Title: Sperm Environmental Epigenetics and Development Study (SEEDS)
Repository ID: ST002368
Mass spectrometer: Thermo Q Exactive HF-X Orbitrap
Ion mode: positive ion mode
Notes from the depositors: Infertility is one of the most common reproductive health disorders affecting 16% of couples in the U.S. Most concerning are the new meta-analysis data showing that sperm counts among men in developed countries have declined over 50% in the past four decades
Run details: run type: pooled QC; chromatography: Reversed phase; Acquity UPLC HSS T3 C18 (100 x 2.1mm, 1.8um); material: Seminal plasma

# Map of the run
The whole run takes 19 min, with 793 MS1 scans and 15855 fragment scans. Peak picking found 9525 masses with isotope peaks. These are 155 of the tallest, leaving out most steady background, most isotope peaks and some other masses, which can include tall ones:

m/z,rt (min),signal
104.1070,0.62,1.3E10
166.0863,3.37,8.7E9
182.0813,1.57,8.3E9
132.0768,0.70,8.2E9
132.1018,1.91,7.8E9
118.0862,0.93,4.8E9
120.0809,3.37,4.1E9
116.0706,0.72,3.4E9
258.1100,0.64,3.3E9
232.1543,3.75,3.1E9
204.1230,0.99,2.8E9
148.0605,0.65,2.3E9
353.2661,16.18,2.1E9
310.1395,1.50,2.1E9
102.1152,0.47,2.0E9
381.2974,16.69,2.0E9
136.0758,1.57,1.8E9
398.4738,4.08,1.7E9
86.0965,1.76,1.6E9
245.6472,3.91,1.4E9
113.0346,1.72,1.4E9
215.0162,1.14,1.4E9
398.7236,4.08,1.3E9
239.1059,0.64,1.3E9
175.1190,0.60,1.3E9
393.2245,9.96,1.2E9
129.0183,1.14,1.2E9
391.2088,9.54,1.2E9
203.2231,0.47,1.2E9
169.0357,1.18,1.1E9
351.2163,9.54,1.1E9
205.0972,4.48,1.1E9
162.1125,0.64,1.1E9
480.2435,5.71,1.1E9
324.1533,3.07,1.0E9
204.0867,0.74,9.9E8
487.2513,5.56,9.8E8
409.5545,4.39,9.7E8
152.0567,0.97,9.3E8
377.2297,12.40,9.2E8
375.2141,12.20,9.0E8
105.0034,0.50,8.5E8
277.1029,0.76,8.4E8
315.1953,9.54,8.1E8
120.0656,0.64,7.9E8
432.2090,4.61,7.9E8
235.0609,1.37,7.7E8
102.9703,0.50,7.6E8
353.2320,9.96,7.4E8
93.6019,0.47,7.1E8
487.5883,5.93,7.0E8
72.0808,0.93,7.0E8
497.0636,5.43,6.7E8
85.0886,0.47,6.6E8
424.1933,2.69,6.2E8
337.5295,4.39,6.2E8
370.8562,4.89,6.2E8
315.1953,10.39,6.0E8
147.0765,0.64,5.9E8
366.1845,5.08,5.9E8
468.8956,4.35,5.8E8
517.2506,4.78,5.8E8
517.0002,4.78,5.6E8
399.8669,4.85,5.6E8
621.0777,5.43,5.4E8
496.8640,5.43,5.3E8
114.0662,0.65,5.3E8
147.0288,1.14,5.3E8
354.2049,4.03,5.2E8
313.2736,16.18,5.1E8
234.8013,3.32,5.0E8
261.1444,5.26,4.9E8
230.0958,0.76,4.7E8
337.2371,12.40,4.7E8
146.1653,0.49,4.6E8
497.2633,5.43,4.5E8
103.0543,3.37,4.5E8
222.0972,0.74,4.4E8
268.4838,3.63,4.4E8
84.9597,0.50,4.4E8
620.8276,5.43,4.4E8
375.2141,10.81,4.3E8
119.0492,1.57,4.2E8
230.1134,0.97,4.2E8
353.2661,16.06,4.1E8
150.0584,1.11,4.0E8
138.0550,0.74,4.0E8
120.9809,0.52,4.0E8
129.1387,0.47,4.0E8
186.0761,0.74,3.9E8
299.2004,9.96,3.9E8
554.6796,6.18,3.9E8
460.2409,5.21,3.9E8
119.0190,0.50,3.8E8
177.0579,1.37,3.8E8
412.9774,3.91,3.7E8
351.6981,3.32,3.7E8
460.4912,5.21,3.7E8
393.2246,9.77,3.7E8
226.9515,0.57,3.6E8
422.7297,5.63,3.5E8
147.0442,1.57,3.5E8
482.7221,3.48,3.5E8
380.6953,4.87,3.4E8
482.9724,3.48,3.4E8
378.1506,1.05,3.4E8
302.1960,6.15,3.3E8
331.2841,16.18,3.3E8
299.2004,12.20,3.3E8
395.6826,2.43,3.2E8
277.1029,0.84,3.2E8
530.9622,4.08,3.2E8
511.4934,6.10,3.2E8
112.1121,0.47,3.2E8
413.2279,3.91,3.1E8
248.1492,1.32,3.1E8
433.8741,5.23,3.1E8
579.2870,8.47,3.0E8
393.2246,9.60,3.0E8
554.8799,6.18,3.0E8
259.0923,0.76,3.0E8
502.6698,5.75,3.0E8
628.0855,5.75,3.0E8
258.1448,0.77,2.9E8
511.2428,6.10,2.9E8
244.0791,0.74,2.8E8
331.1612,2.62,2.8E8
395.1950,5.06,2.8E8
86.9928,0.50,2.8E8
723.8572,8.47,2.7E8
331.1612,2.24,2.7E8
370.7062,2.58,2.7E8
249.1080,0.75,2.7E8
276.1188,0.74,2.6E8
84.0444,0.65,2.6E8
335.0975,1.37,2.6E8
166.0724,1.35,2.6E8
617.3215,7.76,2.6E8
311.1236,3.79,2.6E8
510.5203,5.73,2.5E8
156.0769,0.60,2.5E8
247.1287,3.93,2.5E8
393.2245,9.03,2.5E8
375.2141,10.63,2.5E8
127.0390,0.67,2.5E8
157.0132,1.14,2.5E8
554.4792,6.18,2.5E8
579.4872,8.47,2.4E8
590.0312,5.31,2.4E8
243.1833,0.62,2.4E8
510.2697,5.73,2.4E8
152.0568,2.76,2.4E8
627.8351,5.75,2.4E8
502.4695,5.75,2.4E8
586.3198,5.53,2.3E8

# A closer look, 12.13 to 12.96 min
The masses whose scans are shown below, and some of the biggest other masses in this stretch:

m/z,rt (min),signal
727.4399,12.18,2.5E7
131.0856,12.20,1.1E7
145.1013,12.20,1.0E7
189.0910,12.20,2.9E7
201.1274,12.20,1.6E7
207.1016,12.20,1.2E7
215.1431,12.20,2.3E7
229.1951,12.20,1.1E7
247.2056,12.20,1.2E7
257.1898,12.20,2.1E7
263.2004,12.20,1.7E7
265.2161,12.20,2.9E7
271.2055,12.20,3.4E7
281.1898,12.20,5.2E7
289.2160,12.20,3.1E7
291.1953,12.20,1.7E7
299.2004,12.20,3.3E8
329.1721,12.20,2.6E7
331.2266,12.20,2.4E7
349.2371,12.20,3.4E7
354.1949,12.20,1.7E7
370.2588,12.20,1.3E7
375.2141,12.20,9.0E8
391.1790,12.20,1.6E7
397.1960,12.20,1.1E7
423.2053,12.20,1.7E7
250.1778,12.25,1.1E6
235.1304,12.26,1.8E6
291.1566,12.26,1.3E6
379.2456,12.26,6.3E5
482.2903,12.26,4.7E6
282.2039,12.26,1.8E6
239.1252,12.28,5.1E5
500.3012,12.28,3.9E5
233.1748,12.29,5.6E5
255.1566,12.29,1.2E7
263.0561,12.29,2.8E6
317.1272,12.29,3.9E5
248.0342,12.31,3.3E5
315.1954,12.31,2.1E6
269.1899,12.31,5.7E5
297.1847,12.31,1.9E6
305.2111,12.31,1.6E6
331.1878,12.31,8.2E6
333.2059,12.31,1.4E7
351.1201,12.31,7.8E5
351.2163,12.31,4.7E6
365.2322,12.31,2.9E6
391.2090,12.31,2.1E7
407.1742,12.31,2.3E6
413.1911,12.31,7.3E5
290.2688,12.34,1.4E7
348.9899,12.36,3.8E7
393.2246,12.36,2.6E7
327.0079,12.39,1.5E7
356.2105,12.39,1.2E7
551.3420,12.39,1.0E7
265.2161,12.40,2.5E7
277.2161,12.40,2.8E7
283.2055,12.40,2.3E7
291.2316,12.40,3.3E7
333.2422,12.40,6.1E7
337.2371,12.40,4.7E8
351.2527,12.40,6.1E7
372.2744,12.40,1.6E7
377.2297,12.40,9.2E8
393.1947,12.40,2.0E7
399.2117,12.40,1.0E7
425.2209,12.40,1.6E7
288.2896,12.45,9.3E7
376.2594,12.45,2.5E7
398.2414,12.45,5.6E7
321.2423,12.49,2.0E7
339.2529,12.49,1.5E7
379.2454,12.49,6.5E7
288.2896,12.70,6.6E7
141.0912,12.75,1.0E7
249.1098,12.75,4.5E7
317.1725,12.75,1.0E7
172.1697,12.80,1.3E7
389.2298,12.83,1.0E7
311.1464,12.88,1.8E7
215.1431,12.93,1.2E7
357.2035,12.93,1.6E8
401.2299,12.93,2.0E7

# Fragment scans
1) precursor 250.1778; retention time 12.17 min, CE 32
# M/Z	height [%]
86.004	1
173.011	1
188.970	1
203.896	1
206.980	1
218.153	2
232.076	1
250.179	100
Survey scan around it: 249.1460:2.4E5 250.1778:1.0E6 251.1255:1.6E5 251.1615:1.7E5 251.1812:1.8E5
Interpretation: Ion formula C13H25NNaO2+; adduct and structure open. Another ion of the same compound would help confirm this.

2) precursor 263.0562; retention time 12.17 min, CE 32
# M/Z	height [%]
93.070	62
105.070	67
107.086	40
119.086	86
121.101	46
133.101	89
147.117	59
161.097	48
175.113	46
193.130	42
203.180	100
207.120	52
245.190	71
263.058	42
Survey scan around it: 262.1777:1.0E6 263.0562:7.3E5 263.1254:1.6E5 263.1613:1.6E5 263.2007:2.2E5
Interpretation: Reads as inorganic or metal-containing ion. This scan alone may not settle the call. Estimated probability 0.78. The spectrum may be mixed.

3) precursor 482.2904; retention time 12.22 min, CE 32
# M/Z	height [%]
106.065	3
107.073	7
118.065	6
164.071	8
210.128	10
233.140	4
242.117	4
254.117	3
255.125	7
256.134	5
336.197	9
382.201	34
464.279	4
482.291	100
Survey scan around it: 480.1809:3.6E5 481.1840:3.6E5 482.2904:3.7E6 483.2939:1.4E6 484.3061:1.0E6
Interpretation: Ion formula C29H40NO5+; adduct and structure open. Estimated probability 0.98.
Annotated peaks:
- m/z 482.291 precursor
- m/z 464.279 C29H38NO4+ loss of H2O
- m/z 382.201 C23H28NO4+
- m/z 336.197 C22H26NO2+
- m/z 256.134 C16H18NO2+
- m/z 255.125 C16H17NO2+•
- m/z 210.128 C15H16N+
- m/z 164.071 C9H10NO2+
- m/z 118.065 C8H8N+
- m/z 107.073 C7H9N+•
- m/z 106.065 C7H8N+

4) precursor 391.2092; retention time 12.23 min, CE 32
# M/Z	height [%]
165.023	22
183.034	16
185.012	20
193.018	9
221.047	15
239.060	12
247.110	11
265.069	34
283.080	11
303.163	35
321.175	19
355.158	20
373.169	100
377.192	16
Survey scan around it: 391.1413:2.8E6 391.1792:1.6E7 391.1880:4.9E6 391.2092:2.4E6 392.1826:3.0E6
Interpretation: Best ion formula, uncertain: C20H32NaO6+. This scan alone may not settle the call. Much of the strong signal is not assigned to this ion. The spectrum may be mixed.

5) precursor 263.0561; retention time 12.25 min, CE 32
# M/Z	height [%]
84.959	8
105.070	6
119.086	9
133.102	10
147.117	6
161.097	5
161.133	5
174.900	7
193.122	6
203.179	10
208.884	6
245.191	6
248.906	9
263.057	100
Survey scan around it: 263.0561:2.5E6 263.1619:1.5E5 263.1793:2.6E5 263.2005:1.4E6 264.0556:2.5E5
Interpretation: Reads as inorganic or metal-containing ion. This scan alone may not settle the call. Estimated probability 0.78.

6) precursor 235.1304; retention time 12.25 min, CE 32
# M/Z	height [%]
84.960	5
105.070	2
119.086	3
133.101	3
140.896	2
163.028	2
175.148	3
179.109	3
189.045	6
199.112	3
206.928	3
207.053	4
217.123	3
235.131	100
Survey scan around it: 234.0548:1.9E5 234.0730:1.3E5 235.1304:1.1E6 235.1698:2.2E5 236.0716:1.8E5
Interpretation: Ion formula C12H20NaO3+; adduct and structure open. Another ion of the same compound would help confirm this.

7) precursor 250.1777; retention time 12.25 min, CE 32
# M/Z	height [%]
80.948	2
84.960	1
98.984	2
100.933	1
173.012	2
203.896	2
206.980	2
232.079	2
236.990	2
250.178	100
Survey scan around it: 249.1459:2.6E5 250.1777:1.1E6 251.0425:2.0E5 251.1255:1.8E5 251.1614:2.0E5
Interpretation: Ion formula C13H25NNaO2+; adduct and structure open. Another ion of the same compound would help confirm this.

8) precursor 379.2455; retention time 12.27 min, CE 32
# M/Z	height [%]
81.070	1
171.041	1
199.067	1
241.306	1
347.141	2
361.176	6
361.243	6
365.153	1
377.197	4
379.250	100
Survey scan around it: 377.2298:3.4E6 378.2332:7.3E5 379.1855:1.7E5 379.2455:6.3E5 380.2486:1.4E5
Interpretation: Fragments with one fitting formula: 171.041 C6H7N2O4+, 81.070 C6H9+. No confident formula. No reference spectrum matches.

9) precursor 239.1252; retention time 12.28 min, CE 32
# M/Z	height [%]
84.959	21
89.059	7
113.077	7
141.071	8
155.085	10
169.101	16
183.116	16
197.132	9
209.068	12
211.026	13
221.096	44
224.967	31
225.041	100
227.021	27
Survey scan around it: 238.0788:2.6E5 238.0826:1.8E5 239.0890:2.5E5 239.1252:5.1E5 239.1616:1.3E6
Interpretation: Reads as siloxane background ion. This scan alone may not settle the call. Estimated probability 0.93. The spectrum may be mixed.

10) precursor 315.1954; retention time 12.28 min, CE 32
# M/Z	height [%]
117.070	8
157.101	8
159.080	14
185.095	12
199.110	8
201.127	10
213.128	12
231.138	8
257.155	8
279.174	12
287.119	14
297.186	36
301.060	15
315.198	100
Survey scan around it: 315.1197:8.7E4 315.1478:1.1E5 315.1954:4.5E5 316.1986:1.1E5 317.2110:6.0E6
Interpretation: Ion formula C20H27O3+; adduct and structure open. This scan alone may not settle the call. Estimated probability 0.98.
Annotated peaks:
- m/z 315.198 precursor
- m/z 297.186 C20H25O2+ loss of H2O
- m/z 279.174 C20H23O+ loss of 2 H2O
- m/z 231.138 C15H19O2+ loss of C5H8O
- m/z 213.128 C15H17O+
- m/z 201.127 C14H17O+
- m/z 185.095 C13H13O+
- m/z 159.080 C11H11O+
- m/z 157.101 C12H13+
- m/z 117.070 C9H9+

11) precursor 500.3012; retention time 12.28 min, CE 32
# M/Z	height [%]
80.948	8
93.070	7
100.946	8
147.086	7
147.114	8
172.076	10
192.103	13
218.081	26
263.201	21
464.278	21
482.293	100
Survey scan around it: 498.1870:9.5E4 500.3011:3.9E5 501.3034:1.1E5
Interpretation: Best ion formula, uncertain: C29H42NO6+.

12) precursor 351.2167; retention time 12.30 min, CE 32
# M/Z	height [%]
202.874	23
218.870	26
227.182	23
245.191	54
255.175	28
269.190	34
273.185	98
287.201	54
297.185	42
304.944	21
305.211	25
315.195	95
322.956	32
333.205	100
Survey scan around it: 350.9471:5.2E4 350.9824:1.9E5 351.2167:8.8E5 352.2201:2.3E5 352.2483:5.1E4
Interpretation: Losses from the precursor: 2 H2O to 315.195, CH2O2 to 305.211, 3 H2O to 297.185, CH2O2 + H2O to 287.201. Tentative formulas, best first: C20H31O5+ 0.92. Top candidate: [M+H]+ of C20H30O5. If C20H31O5+: peaks explained: 333.205 C20H29O4+, 315.195 C20H27O3+, 305.211 C19H29O3+, 297.185 C20H25O2+, 287.201 C19H27O2+, 273.185 C18H25O2+, 269.190 C19H25O+, 255.175 C18H23O+. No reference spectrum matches.

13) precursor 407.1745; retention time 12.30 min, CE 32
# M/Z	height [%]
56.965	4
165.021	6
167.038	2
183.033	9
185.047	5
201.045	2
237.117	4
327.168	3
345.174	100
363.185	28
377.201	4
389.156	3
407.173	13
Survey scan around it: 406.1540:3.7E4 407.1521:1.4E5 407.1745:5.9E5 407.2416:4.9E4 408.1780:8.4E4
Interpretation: Losses from the precursor: CO2 to 363.185. Tentative formulas, best first: C19H27N4O4S+ 0.14. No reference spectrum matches.

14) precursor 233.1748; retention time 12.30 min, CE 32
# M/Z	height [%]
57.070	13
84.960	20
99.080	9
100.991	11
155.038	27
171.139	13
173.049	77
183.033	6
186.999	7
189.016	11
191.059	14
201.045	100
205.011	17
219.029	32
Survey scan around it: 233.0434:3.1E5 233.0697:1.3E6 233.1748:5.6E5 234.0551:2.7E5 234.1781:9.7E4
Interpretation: Best ion formula, uncertain: C12H25O4+. The call may need more than this one scan. Much of the strong signal is not assigned to this ion. The spectrum may be mixed.

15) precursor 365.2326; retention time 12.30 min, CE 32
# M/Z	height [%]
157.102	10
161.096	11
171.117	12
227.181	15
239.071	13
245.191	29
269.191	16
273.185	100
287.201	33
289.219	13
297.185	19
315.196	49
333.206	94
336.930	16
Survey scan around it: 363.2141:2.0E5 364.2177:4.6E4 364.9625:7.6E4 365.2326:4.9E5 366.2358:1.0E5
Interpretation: Likely formula C21H32O5 ([M+H]+, ion C21H33O5+). Estimated probability 0.82.
Annotated peaks:
- m/z 333.206 C20H29O4+ loss of CH4O
- m/z 315.196 C20H27O3+
- m/z 297.185 C20H25O2+
- m/z 287.201 C19H27O2+ loss of C2H6O3
- m/z 273.185 C18H25O2+ loss of C3H8O3
- m/z 269.191 C19H25O+
- m/z 171.117 C13H15+
- m/z 161.096 C11H13O+
- m/z 157.102 C12H13+

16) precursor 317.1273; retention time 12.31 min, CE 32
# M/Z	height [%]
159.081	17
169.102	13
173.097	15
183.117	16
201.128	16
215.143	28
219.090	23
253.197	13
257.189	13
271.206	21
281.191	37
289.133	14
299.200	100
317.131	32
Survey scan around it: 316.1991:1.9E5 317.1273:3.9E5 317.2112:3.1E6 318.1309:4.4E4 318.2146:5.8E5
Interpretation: Fragments with one fitting formula: 169.102 C13H13+. No confident formula. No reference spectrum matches. The spectrum may be mixed.

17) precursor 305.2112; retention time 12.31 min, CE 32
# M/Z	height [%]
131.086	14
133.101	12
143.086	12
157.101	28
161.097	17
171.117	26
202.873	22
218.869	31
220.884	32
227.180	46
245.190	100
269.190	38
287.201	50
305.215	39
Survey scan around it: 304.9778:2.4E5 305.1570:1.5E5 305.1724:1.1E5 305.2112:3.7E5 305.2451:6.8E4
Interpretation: Ion formula C19H29O3+; adduct and structure open. Estimated probability 1.00.
Annotated peaks:
- m/z 287.201 C19H27O2+ loss of H2O
- m/z 269.190 C19H25O+ loss of 2 H2O
- m/z 245.190 C17H25O+ loss of C2H4O2
- m/z 227.180 C17H23+ loss of C2H6O3
- m/z 171.117 C13H15+
- m/z 161.097 C11H13O+
- m/z 157.101 C12H13+
- m/z 143.086 C11H11+
- m/z 133.101 C10H13+
- m/z 131.086 C10H11+

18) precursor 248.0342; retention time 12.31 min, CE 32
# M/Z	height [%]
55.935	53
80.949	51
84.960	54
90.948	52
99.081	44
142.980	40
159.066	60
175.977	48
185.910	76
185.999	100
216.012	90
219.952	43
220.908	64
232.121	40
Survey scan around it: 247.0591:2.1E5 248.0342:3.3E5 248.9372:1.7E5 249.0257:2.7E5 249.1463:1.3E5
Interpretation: Reads as inorganic or metal-containing ion. Estimated probability 0.80.

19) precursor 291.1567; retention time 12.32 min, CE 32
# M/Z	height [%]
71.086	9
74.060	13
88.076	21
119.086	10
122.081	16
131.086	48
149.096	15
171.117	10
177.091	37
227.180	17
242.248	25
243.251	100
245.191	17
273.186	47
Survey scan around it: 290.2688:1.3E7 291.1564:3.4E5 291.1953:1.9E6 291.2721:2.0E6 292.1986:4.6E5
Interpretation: Best ion formula, uncertain: C15H24NaO4+. This scan alone may not settle the call. The spectrum may be mixed.

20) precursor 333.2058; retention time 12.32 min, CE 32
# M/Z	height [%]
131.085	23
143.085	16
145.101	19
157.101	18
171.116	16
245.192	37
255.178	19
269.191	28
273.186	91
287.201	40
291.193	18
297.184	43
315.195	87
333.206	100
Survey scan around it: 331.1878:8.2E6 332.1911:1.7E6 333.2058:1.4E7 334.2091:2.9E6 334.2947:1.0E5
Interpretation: Ion formula C20H29O4+; adduct and structure open. Estimated probability 0.99.
Annotated peaks:
- m/z 333.206 precursor
- m/z 315.195 C20H27O3+ loss of H2O
- m/z 297.184 C20H25O2+ loss of 2 H2O
- m/z 287.201 C19H27O2+ loss of CH2O2
- m/z 273.186 C18H25O2+ loss of C2H4O2
- m/z 269.191 C19H25O+ loss of CH2O2 + H2O
- m/z 171.116 C13H15+
- m/z 157.101 C12H13+
- m/z 145.101 C11H13+
- m/z 143.085 C11H11+
- m/z 131.085 C10H11+

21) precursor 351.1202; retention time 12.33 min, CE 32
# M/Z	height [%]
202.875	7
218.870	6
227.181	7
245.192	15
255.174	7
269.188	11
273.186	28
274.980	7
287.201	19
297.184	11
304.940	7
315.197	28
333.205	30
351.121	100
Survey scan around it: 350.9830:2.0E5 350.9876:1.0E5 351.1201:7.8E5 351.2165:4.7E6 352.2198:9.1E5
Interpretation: No confident formula. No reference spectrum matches. The spectrum may be mixed.

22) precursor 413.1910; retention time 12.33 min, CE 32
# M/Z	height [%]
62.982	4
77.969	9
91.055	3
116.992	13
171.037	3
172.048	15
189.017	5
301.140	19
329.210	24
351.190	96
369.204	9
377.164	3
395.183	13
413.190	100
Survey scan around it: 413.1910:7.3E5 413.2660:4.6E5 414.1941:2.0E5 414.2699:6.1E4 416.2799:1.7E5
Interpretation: No confident formula. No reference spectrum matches.

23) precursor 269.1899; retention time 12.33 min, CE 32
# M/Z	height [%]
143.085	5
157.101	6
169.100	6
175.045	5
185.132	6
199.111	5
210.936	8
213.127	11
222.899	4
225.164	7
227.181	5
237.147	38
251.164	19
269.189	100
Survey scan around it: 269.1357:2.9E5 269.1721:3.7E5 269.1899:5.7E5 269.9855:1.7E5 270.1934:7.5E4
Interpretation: Comes out with scan 15, whose fragments include this mass, so it may be a piece broken off in the ion source. Without that clue: Ion formula C19H25O+; adduct and structure open. May be an in-source fragment. The spectrum may be mixed.

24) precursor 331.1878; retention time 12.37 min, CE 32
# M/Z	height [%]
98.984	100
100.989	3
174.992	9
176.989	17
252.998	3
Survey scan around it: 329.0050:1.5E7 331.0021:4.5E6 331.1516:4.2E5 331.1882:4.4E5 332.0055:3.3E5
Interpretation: Best ion formula, uncertain: C18H28NaO4+. Estimated probability 0.78. The spectrum may be mixed.

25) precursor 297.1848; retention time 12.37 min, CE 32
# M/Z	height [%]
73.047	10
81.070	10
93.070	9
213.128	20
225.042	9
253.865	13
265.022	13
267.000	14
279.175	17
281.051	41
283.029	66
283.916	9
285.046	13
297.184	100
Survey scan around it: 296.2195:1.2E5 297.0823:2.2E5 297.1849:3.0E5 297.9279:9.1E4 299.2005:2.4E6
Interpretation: Appears at about the same time as scan 15, which has this ion among its fragments, so it may be a piece broken off in the ion source. Going by this scan only: Best ion formula, uncertain: C20H25O2+. May be an in-source fragment. The spectrum may be mixed.

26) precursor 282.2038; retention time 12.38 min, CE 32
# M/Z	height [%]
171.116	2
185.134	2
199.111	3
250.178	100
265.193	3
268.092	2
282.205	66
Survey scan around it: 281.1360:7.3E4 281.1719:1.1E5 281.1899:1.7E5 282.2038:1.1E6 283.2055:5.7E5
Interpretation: Losses from the precursor: CH4O to 250.178. No confident formula. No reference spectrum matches.

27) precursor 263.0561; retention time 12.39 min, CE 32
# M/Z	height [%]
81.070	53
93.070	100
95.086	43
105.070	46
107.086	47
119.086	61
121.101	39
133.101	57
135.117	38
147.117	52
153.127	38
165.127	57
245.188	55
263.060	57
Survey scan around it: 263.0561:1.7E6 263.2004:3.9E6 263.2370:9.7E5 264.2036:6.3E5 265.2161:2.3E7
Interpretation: Reads as inorganic or metal-containing ion. This scan alone may not settle the call. Estimated probability 0.78. The spectrum may be mixed.

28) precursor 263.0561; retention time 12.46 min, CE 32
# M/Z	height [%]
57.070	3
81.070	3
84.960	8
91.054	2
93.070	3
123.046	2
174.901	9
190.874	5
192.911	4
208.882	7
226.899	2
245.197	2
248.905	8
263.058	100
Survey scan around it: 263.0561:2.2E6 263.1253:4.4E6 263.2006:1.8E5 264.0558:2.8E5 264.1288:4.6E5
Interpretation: Reads as inorganic or metal-containing ion. Estimated probability 0.80. The spectrum may be mixed.

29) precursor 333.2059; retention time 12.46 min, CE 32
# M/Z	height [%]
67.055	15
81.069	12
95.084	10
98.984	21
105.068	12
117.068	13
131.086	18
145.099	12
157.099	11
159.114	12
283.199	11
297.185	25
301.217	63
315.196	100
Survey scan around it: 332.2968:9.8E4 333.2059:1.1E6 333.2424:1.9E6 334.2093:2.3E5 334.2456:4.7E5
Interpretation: Ion formula C20H29O4+; adduct and structure open. The spectrum may be mixed.

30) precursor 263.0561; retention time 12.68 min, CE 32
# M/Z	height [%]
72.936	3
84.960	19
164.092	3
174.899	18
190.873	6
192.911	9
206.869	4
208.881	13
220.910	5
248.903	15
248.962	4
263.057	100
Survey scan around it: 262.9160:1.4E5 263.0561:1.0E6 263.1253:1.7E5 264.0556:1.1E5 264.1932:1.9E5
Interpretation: Reads as inorganic or metal-containing ion. Estimated probability 0.80.

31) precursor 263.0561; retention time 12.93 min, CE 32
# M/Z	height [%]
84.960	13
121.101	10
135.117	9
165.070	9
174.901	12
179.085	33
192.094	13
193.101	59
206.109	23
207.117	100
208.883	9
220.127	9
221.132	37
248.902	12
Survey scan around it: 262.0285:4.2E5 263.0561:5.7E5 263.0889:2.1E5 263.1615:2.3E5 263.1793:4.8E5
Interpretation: Reads as inorganic or metal-containing ion. This scan alone may not settle the call. Estimated probability 0.78. The spectrum may be mixed.

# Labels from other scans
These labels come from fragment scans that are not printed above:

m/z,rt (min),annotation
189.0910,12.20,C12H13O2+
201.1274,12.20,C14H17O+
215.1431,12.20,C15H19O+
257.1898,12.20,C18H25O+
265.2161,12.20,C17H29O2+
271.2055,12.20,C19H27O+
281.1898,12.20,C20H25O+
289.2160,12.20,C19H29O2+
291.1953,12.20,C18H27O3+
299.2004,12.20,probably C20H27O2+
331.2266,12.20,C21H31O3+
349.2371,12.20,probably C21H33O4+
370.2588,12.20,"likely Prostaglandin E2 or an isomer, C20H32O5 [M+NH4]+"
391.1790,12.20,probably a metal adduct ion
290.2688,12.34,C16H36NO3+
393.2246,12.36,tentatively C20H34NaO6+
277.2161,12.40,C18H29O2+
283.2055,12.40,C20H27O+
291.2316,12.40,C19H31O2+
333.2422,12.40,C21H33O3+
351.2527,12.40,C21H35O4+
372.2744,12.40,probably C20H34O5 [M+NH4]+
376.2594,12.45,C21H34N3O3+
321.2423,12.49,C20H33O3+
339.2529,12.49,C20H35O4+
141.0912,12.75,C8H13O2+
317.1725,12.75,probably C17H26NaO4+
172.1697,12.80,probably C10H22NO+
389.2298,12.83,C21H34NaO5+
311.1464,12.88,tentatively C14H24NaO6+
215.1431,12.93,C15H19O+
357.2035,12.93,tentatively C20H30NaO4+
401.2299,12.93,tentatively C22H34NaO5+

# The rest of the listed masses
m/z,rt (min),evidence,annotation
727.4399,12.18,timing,probably [2M+Na]+ of the molecule that gives 370.2588 (likely Prostaglandin E2 or an isomer)
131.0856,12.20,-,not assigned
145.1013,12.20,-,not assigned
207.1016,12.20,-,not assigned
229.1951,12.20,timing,probably [M+H-2H2O]+ of the molecule that gives 265.2161 (C17H28O2)
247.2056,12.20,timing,probably [M+H-H2O]+ of the molecule that gives 265.2161 (C17H28O2)
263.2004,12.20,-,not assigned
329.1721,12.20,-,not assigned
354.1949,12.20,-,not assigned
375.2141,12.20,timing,probably [M+Na]+ of the molecule that gives 370.2588 (likely Prostaglandin E2 or an isomer)
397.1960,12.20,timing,probably [M+2Na-H]+ of the molecule that gives 370.2588 (likely Prostaglandin E2 or an isomer)
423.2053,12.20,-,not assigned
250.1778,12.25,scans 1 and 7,probably C13H25NNaO2+
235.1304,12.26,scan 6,probably C12H20NaO3+
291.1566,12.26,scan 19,tentatively C15H24NaO4+ (the spectrum may be mixed)
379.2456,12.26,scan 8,not assigned
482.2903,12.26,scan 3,C29H40NO5+
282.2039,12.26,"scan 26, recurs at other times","not assigned (perhaps background, or a peak's tail)"
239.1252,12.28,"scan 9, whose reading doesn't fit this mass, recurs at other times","not assigned (perhaps background, or a peak's tail)"
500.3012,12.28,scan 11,tentatively C29H42NO6+
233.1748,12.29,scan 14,tentatively C12H25O4+ (the spectrum may be mixed)
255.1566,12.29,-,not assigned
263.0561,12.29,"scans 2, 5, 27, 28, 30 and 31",probably an inorganic or metal-containing ion
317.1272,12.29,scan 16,not assigned
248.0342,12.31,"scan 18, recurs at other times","probably an inorganic or metal-containing ion (perhaps background, or a peak's tail)"
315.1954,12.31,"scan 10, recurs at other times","probably C20H27O3+ (perhaps background, or a peak's tail)"
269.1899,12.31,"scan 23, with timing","C19H25O+, probably an in-source fragment of the molecule that gives 365.2322 (C21H32O5)"
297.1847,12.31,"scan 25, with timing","C20H25O2+, probably an in-source fragment of the molecule that gives 365.2322 (C21H32O5)"
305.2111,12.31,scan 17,C19H29O3+
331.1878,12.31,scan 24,tentatively C18H28NaO4+ (the spectrum may be mixed)
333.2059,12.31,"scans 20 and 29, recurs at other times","C20H29O4+ (perhaps background, or a peak's tail)"
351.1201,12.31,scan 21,not assigned
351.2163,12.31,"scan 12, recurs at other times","not assigned (perhaps background, or a peak's tail)"
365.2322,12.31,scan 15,probably C21H32O5 [M+H]+
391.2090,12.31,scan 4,tentatively C20H32NaO6+ (the spectrum may be mixed)
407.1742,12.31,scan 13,not assigned
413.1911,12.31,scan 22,not assigned
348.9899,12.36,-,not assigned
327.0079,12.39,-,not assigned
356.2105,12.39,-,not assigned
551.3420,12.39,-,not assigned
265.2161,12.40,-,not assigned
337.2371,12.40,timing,probably [M+H-H2O]+ of the molecule that gives 372.2744 (C20H34O5)
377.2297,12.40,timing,probably [M+Na]+ of the molecule that gives 372.2744 (C20H34O5)
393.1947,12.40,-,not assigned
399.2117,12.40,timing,probably [M+2Na-H]+ of the molecule that gives 372.2744 (C20H34O5)
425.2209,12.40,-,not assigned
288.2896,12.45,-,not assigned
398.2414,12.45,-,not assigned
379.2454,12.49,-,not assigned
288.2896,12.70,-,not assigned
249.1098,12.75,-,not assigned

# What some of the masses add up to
- At 12.20 min, 4 masses probably come from one molecule, likely Prostaglandin E2 or an isomer (C20H32O5): 370.2588 [M+NH4]+, 375.2141 [M+Na]+, 397.1960 [M+2Na-H]+ and 727.4399 [2M+Na]+.
- At 12.20 min, 3 masses probably come from one molecule, C17H28O2: 265.2161 [M+H]+, 247.2056 [M+H-H2O]+ and 229.1951 [M+H-2H2O]+.
- At 12.31 min, 3 masses probably come from one molecule, C21H32O5: 365.2322 [M+H]+, 269.1899 fragment and 297.1847 fragment.
- At 12.40 min, 4 masses probably come from one molecule, C20H34O5: 372.2744 [M+NH4]+, 377.2297 [M+Na]+, 337.2371 [M+H-H2O]+ and 399.2117 [M+2Na-H]+.